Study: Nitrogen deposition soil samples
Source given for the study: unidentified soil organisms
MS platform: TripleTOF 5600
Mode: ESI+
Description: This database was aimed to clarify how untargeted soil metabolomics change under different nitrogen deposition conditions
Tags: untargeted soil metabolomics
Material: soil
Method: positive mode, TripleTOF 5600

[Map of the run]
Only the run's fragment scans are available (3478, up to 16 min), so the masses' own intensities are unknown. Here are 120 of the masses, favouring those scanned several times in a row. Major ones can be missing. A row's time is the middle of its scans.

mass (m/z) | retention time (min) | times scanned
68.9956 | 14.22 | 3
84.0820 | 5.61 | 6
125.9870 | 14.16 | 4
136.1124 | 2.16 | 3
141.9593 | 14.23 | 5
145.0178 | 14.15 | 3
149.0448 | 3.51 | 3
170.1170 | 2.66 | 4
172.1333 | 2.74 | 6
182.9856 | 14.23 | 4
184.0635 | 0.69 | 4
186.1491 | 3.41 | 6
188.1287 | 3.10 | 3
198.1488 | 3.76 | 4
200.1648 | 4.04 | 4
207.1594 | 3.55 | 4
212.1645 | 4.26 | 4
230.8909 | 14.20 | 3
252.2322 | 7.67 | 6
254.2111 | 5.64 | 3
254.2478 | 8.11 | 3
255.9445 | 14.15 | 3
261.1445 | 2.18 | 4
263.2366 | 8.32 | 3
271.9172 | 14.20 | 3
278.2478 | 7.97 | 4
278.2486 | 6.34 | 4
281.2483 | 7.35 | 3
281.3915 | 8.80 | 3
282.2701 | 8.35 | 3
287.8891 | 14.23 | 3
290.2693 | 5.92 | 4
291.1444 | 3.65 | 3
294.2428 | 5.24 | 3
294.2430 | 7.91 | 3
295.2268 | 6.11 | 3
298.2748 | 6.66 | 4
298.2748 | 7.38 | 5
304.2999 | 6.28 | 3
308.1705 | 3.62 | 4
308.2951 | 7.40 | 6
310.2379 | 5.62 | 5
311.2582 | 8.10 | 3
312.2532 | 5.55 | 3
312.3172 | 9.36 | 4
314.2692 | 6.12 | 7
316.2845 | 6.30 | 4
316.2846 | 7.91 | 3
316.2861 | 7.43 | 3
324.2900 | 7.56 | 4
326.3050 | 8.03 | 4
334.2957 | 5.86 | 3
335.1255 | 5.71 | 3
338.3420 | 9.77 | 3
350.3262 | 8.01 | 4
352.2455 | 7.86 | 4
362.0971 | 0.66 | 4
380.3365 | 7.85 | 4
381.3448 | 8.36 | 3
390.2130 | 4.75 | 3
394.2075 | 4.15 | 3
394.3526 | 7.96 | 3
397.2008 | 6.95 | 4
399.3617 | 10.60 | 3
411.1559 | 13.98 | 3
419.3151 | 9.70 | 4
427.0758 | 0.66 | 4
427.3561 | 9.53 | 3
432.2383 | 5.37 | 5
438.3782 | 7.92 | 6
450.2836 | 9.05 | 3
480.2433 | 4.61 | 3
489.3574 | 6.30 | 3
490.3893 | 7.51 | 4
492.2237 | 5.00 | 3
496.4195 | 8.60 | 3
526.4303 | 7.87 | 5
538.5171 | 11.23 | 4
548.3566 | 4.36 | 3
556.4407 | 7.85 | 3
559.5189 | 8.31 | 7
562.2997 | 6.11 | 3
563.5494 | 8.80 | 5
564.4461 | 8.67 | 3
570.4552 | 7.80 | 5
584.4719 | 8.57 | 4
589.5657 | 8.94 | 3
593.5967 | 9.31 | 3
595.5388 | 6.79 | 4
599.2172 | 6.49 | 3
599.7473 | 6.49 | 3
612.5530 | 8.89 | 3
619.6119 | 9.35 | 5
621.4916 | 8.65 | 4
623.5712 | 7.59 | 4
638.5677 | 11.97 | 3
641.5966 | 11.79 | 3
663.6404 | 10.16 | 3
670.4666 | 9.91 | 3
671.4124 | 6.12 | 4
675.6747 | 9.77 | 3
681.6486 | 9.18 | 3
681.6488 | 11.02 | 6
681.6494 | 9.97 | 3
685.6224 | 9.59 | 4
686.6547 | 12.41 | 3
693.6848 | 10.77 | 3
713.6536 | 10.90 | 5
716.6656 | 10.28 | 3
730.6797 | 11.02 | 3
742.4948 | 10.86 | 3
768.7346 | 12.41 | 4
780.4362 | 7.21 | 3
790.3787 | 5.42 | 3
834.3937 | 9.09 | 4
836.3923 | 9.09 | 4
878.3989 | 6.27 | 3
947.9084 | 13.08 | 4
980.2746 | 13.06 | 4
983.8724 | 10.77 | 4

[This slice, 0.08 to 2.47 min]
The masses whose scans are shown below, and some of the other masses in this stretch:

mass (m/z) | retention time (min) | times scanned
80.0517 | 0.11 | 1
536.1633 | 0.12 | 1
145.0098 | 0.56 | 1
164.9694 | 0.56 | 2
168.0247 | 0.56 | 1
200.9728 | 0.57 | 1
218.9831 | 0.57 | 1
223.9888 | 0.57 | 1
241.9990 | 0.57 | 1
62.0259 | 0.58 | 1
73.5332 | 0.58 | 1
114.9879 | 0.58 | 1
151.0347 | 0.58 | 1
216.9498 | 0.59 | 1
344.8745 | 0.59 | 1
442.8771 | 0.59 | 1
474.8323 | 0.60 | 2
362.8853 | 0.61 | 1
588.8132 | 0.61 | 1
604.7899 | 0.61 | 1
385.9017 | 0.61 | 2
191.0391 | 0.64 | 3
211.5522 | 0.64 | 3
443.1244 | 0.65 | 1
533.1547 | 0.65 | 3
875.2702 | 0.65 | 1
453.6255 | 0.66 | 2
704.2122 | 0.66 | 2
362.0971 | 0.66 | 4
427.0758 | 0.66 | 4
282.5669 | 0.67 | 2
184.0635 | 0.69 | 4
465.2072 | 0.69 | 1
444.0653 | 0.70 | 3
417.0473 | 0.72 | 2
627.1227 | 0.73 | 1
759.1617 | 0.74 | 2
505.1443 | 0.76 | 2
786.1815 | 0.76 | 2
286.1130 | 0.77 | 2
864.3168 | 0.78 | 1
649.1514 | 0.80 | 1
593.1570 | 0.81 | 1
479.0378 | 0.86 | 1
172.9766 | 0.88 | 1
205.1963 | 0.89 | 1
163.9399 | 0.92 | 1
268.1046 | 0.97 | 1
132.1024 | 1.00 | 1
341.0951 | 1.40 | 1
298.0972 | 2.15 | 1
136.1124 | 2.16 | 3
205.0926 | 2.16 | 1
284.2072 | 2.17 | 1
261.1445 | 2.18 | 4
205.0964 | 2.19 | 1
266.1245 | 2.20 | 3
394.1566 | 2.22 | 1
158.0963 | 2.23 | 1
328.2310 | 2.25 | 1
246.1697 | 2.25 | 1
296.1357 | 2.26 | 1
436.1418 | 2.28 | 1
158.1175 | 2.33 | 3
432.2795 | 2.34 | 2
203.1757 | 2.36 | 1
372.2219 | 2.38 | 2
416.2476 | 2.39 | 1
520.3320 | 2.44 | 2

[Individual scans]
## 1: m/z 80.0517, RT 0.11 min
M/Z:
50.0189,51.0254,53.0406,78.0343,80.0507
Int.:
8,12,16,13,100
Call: Composition C5H6N+; not identified further.

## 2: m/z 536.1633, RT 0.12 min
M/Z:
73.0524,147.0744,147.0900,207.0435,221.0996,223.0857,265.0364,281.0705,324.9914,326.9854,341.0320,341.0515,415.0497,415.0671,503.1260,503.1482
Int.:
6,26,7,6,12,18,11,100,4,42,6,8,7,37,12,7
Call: Reads as siloxane background ion. This scan alone may not settle the call. Estimated probability 0.93.

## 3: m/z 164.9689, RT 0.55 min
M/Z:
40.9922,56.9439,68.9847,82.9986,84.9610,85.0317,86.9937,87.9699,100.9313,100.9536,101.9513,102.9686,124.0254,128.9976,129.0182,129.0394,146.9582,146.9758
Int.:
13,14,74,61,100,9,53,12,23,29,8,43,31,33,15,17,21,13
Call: Reads as inorganic or metal-containing ion. Estimated probability 0.80.

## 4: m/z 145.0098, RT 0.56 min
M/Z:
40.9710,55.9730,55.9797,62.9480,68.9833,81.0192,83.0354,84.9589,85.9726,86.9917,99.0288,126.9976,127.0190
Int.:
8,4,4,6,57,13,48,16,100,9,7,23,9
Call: Reads as inorganic or metal-containing ion. Estimated probability 0.80.

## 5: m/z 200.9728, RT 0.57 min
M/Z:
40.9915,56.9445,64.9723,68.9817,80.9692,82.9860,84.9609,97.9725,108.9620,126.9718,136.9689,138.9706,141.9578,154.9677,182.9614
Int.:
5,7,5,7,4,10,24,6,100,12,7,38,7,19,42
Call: Reads as inorganic or metal-containing ion. Estimated probability 0.80.

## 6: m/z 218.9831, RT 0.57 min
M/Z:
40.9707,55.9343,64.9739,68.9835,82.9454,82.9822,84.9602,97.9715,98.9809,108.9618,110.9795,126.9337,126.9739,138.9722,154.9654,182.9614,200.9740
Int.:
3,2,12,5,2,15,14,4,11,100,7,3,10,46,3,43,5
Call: Reads as inorganic or metal-containing ion. Estimated probability 0.80.

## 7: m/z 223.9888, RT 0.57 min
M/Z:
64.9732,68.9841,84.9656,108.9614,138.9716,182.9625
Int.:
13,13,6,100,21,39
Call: Reads as inorganic or metal-containing ion. Estimated probability 0.80.

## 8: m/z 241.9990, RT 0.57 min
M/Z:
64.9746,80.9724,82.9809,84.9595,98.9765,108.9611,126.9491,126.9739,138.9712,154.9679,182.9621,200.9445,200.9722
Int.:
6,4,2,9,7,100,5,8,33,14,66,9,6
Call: Reads as inorganic or metal-containing ion. Estimated probability 0.80.

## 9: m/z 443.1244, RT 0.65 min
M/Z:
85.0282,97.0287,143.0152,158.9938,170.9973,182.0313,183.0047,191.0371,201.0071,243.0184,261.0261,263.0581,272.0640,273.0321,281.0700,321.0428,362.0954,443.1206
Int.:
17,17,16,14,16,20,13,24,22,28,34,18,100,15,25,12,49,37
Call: Mass differences fit C6H10O5 to 281.0700, C6H12O6 to 263.0581. Formula: undetermined. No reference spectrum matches.

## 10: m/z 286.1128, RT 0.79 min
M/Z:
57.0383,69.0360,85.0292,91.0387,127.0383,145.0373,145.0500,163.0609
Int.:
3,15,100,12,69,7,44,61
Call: Ion C9H20NO9+, likely [M+NH4]+ of C9H16O9; structure open. Estimated probability 0.98.
Fragment ions:
- 85.0292 C4H5O2+
- 91.0387 C3H7O3+
- 127.0383 C6H7O3+
- 145.0500 C6H9O4+
- 163.0609 C6H11O5+

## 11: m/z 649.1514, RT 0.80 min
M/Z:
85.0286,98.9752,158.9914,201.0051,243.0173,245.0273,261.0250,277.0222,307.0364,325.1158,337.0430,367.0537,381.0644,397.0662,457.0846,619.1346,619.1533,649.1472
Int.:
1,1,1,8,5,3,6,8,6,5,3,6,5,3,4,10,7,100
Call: Formula candidates: C28H29N2O16+ 0.12. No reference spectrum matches.

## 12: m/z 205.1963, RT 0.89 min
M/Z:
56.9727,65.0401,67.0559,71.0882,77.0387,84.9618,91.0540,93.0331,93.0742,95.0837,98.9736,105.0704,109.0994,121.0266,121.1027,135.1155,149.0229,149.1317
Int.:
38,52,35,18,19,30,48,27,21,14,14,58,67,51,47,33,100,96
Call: Composition C15H25+; not identified further. Much of the strong signal is not assigned to this ion.

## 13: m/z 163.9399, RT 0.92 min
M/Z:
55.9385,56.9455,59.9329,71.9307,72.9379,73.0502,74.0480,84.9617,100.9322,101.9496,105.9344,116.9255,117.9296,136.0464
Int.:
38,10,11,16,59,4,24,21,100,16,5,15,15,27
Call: Reads as inorganic or metal-containing ion. Estimated probability 0.80.

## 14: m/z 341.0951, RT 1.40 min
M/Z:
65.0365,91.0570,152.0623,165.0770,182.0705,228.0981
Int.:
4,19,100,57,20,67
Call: Formula candidates: C18H17N2O3S+ 0.29. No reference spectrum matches.

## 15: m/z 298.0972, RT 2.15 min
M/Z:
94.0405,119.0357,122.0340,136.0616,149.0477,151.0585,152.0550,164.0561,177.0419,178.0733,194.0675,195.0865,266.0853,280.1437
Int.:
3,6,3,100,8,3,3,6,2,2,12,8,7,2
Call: Tentatively 5'-methylthioadenosine, CSCC1OC(n2cnc3c(N)ncnc32)C(O)C1O or a related isomer (C11H15N5O3S, [M+H]+). Estimated probability 0.66.
Fragment ions:
- 119.0357 C5H3N4+
- 136.0616 C5H6N5+
- 164.0561 C6H6N5O+
- 194.0675 C7H8N5O2+
- 195.0865 C8H11N4O2+
Chance of each structure for C11H15N5O3S [M+H]+:
- 0.45 5'-methylthioadenosine, CSCC1OC(n2cnc3c(N)ncnc32)C(O)C1O
- 0.55 something else

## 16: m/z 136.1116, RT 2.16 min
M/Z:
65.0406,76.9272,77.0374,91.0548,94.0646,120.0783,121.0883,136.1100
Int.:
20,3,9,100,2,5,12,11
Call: Composition C9H14N+; not identified further. Estimated probability 1.00. Likely class: Benzene and substituted derivatives.
Fragment ions:
- 77.0374 C6H5+ (C3H9N lost)
- 91.0548 C7H7+ (C2H7N lost)

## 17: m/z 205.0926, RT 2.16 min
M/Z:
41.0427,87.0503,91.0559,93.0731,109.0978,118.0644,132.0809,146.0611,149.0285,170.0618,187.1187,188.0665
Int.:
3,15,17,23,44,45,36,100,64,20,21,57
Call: Ion formula probably C9H14N2NaO2+. Another ion of the same compound would help confirm this. Estimated probability 0.59.
Fragment ions:
- 91.0559 C7H7+
- 132.0809 C9H10N+
- 146.0611 C9H8NO+
- 188.0665 C9H11NNaO2+ (NH3 lost)

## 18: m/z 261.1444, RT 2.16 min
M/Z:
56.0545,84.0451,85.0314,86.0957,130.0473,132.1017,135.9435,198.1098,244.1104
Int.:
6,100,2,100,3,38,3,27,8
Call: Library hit: gamma-Glutamylleucine; C11H20N2O5; [M+H]+; CC(C)CC(NC(=O)CCC(N)C(=O)O)C(=O)O. Regioisomers cannot be ruled out by MS2.
Fragment ions:
- 84.0451 C4H6NO+
- 86.0957 C5H12N+
- 132.1017 C6H14NO2+

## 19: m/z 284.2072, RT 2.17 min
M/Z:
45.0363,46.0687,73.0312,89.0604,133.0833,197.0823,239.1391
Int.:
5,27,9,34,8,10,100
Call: Ion formula probably C12H30NO6+. This scan alone may not settle the call. Much of the strong signal is not assigned to this ion.

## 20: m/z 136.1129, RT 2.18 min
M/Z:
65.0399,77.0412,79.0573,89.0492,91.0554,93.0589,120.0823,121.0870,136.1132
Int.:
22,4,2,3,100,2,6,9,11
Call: Composition C9H14N+; not identified further. Estimated probability 1.00. Likely class: Benzene and substituted derivatives.
Fragment ions:
- 65.0399 C5H5+ (C4H9N lost)
- 91.0554 C7H7+ (C2H7N lost)
- 120.0823 C8H10N+ (CH4 lost)
- 136.1132 C9H14N+ (precursor)

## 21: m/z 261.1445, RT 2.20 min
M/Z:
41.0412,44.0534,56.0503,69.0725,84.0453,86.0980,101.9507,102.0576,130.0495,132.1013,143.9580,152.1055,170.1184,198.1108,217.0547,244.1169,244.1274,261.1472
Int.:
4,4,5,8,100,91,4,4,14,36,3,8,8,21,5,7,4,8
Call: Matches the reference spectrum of gamma-Glutamylleucine. Formula C11H20N2O5, ion [M+H]+, structure CC(C)CC(NC(=O)CCC(N)C(=O)O)C(=O)O. No standard was run, so an isomer is possible.
Fragment ions:
- 56.0503 C3H6N+
- 84.0453 C4H6NO+
- 86.0980 C5H12N+
- 130.0495 C5H8NO3+
- 132.1013 C6H14NO2+
- 152.1055 C9H14NO+
- 170.1184 C9H16NO2+ (C2H5NO3 lost)
- 198.1108 C10H16NO3+ (CH5NO2 lost)
- 244.1169 C11H18NO5+ (NH3 lost)
- 261.1472 C11H21N2O5+ (precursor)

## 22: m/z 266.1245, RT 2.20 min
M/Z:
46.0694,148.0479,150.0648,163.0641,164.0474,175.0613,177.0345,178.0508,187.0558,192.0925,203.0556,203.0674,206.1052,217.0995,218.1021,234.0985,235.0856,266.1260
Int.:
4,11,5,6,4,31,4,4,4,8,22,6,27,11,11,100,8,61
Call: Ion C11H16N5O3+, likely [M+H]+ of C11H15N5O3; structure open. Estimated probability 0.83.
Fragment ions:
- 150.0648 C7H8N3O+
- 175.0613 C8H7N4O+ (C3H9NO2 lost)
- 178.0508 C9H8NO3+ (C2H8N4 lost)
- 203.0556 C9H7N4O2+
- 218.1021 C10H12N5O+ (CH4O2 lost)
- 234.0985 C10H12N5O2+ (CH4O lost)
- 266.1260 C11H16N5O3+ (precursor)

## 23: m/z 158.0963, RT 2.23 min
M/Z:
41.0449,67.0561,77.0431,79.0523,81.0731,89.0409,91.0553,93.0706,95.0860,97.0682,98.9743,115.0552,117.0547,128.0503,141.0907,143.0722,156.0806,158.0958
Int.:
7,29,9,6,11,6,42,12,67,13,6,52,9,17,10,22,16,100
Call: Ion C11H12N+, likely [M+H]+ of C11H11N; structure open.

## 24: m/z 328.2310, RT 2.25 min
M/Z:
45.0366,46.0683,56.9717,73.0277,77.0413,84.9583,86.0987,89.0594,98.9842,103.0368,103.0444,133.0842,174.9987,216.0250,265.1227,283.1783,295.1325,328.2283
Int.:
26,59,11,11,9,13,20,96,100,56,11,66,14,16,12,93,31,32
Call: Ion formula probably C14H34NO7+. This scan alone may not settle the call. Much of the strong signal is not assigned to this ion.

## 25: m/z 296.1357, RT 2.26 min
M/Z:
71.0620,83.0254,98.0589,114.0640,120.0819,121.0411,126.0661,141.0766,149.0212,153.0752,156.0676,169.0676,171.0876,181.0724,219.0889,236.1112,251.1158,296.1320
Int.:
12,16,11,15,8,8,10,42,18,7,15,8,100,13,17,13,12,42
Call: Ion C12H18N5O4+, likely [M+H]+ of C12H17N5O4; structure open. Estimated probability 0.84.
Fragment ions:
- 71.0620 C3H7N2+
- 83.0254 C3H3N2O+
- 120.0819 C8H10N+
- 121.0411 C6H5N2O+
- 126.0661 C5H8N3O+
- 141.0766 C5H9N4O+
- 171.0876 C6H11N4O2+
- 181.0724 C7H9N4O2+
- 219.0889 C10H11N4O2+ (C2H7NO2 lost)
- 251.1158 C11H15N4O3+ (CH3NO lost)

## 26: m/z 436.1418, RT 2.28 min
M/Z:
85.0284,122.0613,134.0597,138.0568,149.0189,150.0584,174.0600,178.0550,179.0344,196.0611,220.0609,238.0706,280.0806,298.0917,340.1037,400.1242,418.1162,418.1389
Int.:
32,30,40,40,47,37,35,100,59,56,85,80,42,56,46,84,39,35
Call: Ion formula probably C17H26NO12+. This scan alone may not settle the call. Estimated probability 0.70.
Fragment ions:
- 85.0284 C4H5O2+
- 122.0613 C7H8NO+
- 134.0597 C8H8NO+
- 179.0344 C9H7O4+
- 196.0611 C9H10NO4+
- 220.0609 C11H10NO4+
- 238.0706 C11H12NO5+
- 298.0917 C13H16NO7+
- 340.1037 C15H18NO8+
- 400.1242 C17H22NO10+ (2 H2O lost)
- 418.1389 C17H24NO11+ (H2O lost)

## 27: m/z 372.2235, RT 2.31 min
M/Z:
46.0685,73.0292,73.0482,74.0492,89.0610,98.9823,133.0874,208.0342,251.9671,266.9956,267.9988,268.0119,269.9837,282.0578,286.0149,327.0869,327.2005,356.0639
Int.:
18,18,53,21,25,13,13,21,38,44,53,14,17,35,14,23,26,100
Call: Ion formula probably C15H34NO9+. This scan alone may not settle the call. Much of the strong signal is not assigned to this ion.

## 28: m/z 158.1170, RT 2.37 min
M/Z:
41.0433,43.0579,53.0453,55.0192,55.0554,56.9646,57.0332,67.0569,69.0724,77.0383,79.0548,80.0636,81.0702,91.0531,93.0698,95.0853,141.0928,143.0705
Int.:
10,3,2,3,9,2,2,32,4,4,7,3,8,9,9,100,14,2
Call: Composition C8H16NO2+; not identified further. Estimated probability 1.00. Likely class: Oxanes.
Fragment ions:
- 55.0554 C4H7+
- 77.0383 C6H5+
- 79.0548 C6H7+
- 81.0702 C6H9+ (C2H7NO2 lost)
- 91.0531 C7H7+
- 93.0698 C7H9+
- 95.0853 C7H11+ (CH5NO2 lost)
- 141.0928 C8H13O2+ (NH3 lost)

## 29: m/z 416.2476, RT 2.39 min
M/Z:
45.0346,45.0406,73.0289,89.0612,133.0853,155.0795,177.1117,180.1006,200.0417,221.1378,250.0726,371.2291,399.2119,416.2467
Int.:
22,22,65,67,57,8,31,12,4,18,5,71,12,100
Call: Ion C17H38NO10+, likely [M+NH4]+ of C17H34O10; structure open. Estimated probability 0.87.
Fragment ions:
- 45.0346 C2H5O+
- 73.0289 C3H5O2+
- 89.0612 C4H9O2+
- 133.0853 C6H13O3+
- 177.1117 C8H17O4+
- 180.1006 C10H14NO2+
- 200.0417 C4H10NO8+
- 221.1378 C10H21O5+
- 371.2291 C16H35O9+ (CH3NO lost)
- 416.2467 C17H38NO10+ (precursor)
Chance of each structure for C17H34O10 [M+NH4]+:
- 0.20 O=COCCOCCOCCOCCOCCOCCOCCOCCO (in silico)
- 0.04 O=C(O)CCOCCOCCOCCOCCOCCOCCOCCO
- 0.76 something else

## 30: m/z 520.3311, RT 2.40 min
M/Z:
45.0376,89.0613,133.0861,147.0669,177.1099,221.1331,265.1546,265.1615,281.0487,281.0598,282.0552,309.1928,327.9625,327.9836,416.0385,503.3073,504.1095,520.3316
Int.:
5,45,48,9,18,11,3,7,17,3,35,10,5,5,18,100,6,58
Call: [M+NH4]+ of C22H46O12; best candidate, uncertain: undecaethylene glycol, OCCOCCOCCOCCOCCOCCOCCOCCOCCOCCOCCO. Estimated probability 0.64. Likely class: Organooxygen compounds.
Fragment ions:
- 89.0613 C4H9O2+
- 133.0861 C6H13O3+
- 147.0669 C6H11O4+
- 221.1331 C17H17+
- 265.1615 C19H21O+
- 503.3073 C22H47O12+ (NH3 lost)
- 520.3316 C22H50NO12+ (precursor)
Chance of each structure for C22H46O12 [M+NH4]+:
- 0.64 undecaethylene glycol, OCCOCCOCCOCCOCCOCCOCCOCCOCCOCCOCCO
- 0.36 something else

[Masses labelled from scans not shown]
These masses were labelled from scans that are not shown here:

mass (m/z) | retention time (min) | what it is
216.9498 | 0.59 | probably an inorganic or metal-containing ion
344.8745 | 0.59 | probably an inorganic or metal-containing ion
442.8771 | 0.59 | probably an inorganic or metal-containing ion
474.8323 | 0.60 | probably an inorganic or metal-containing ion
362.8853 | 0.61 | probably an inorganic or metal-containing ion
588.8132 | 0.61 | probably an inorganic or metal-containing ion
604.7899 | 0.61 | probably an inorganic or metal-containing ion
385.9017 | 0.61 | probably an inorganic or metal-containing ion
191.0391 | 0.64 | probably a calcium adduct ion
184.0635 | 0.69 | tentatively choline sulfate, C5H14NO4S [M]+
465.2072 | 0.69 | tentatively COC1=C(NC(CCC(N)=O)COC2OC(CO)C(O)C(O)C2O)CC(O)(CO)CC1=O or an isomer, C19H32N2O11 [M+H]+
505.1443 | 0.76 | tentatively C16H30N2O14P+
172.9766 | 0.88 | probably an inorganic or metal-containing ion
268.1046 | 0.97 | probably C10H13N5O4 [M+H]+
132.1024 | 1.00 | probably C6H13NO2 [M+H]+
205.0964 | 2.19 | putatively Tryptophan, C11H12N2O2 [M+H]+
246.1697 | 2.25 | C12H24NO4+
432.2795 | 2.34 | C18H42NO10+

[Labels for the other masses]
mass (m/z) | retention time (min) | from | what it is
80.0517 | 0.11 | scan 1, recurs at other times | probably C5H6N+ (perhaps background, or a peak's tail)
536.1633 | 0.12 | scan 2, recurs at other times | probably a siloxane background ion (perhaps background, or a peak's tail)
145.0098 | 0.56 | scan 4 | probably an inorganic or metal-containing ion
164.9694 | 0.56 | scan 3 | probably an inorganic or metal-containing ion
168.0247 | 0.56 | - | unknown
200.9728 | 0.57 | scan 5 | probably an inorganic or metal-containing ion
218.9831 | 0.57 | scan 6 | probably an inorganic or metal-containing ion
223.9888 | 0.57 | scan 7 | probably an inorganic or metal-containing ion
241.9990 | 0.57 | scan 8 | probably an inorganic or metal-containing ion
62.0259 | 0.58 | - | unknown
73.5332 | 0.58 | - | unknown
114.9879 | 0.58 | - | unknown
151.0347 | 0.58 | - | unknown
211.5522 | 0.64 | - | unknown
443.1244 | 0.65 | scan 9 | unknown
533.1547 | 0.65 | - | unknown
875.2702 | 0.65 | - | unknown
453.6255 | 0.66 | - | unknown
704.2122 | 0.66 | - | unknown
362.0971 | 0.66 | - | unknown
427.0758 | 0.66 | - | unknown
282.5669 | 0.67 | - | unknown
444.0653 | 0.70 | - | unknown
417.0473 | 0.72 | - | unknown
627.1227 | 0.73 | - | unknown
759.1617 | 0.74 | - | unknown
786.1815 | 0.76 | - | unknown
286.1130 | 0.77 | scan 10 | probably C9H16O9 [M+NH4]+
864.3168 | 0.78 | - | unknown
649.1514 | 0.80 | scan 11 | unknown
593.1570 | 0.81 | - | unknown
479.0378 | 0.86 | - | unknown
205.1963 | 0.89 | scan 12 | probably C15H25+ (the spectrum may be mixed)
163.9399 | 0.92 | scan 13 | probably an inorganic or metal-containing ion
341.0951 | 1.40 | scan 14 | unknown
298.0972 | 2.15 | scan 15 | tentatively 5'-methylthioadenosine or an isomer, C11H15N5O3S [M+H]+
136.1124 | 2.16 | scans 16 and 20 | C9H14N+
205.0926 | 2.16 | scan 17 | tentatively C9H14N2NaO2+
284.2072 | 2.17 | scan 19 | tentatively C12H30NO6+ (the spectrum may be mixed)
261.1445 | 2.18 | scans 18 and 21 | putatively gamma-Glutamylleucine or an isomer, C11H20N2O5 [M+H]+
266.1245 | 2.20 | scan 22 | probably C11H15N5O3 [M+H]+
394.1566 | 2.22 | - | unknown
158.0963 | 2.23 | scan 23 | probably C11H11N [M+H]+
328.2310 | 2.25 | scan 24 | tentatively C14H34NO7+ (the spectrum may be mixed)
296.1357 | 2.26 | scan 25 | probably C12H17N5O4 [M+H]+
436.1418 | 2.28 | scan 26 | tentatively C17H26NO12+
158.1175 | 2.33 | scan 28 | C8H16NO2+
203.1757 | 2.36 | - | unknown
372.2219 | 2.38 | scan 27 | tentatively C15H34NO9+ (the spectrum may be mixed)
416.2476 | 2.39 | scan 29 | probably C17H34O10 [M+NH4]+
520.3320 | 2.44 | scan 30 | tentatively undecaethylene glycol, C22H46O12 [M+NH4]+, usually a lab contaminant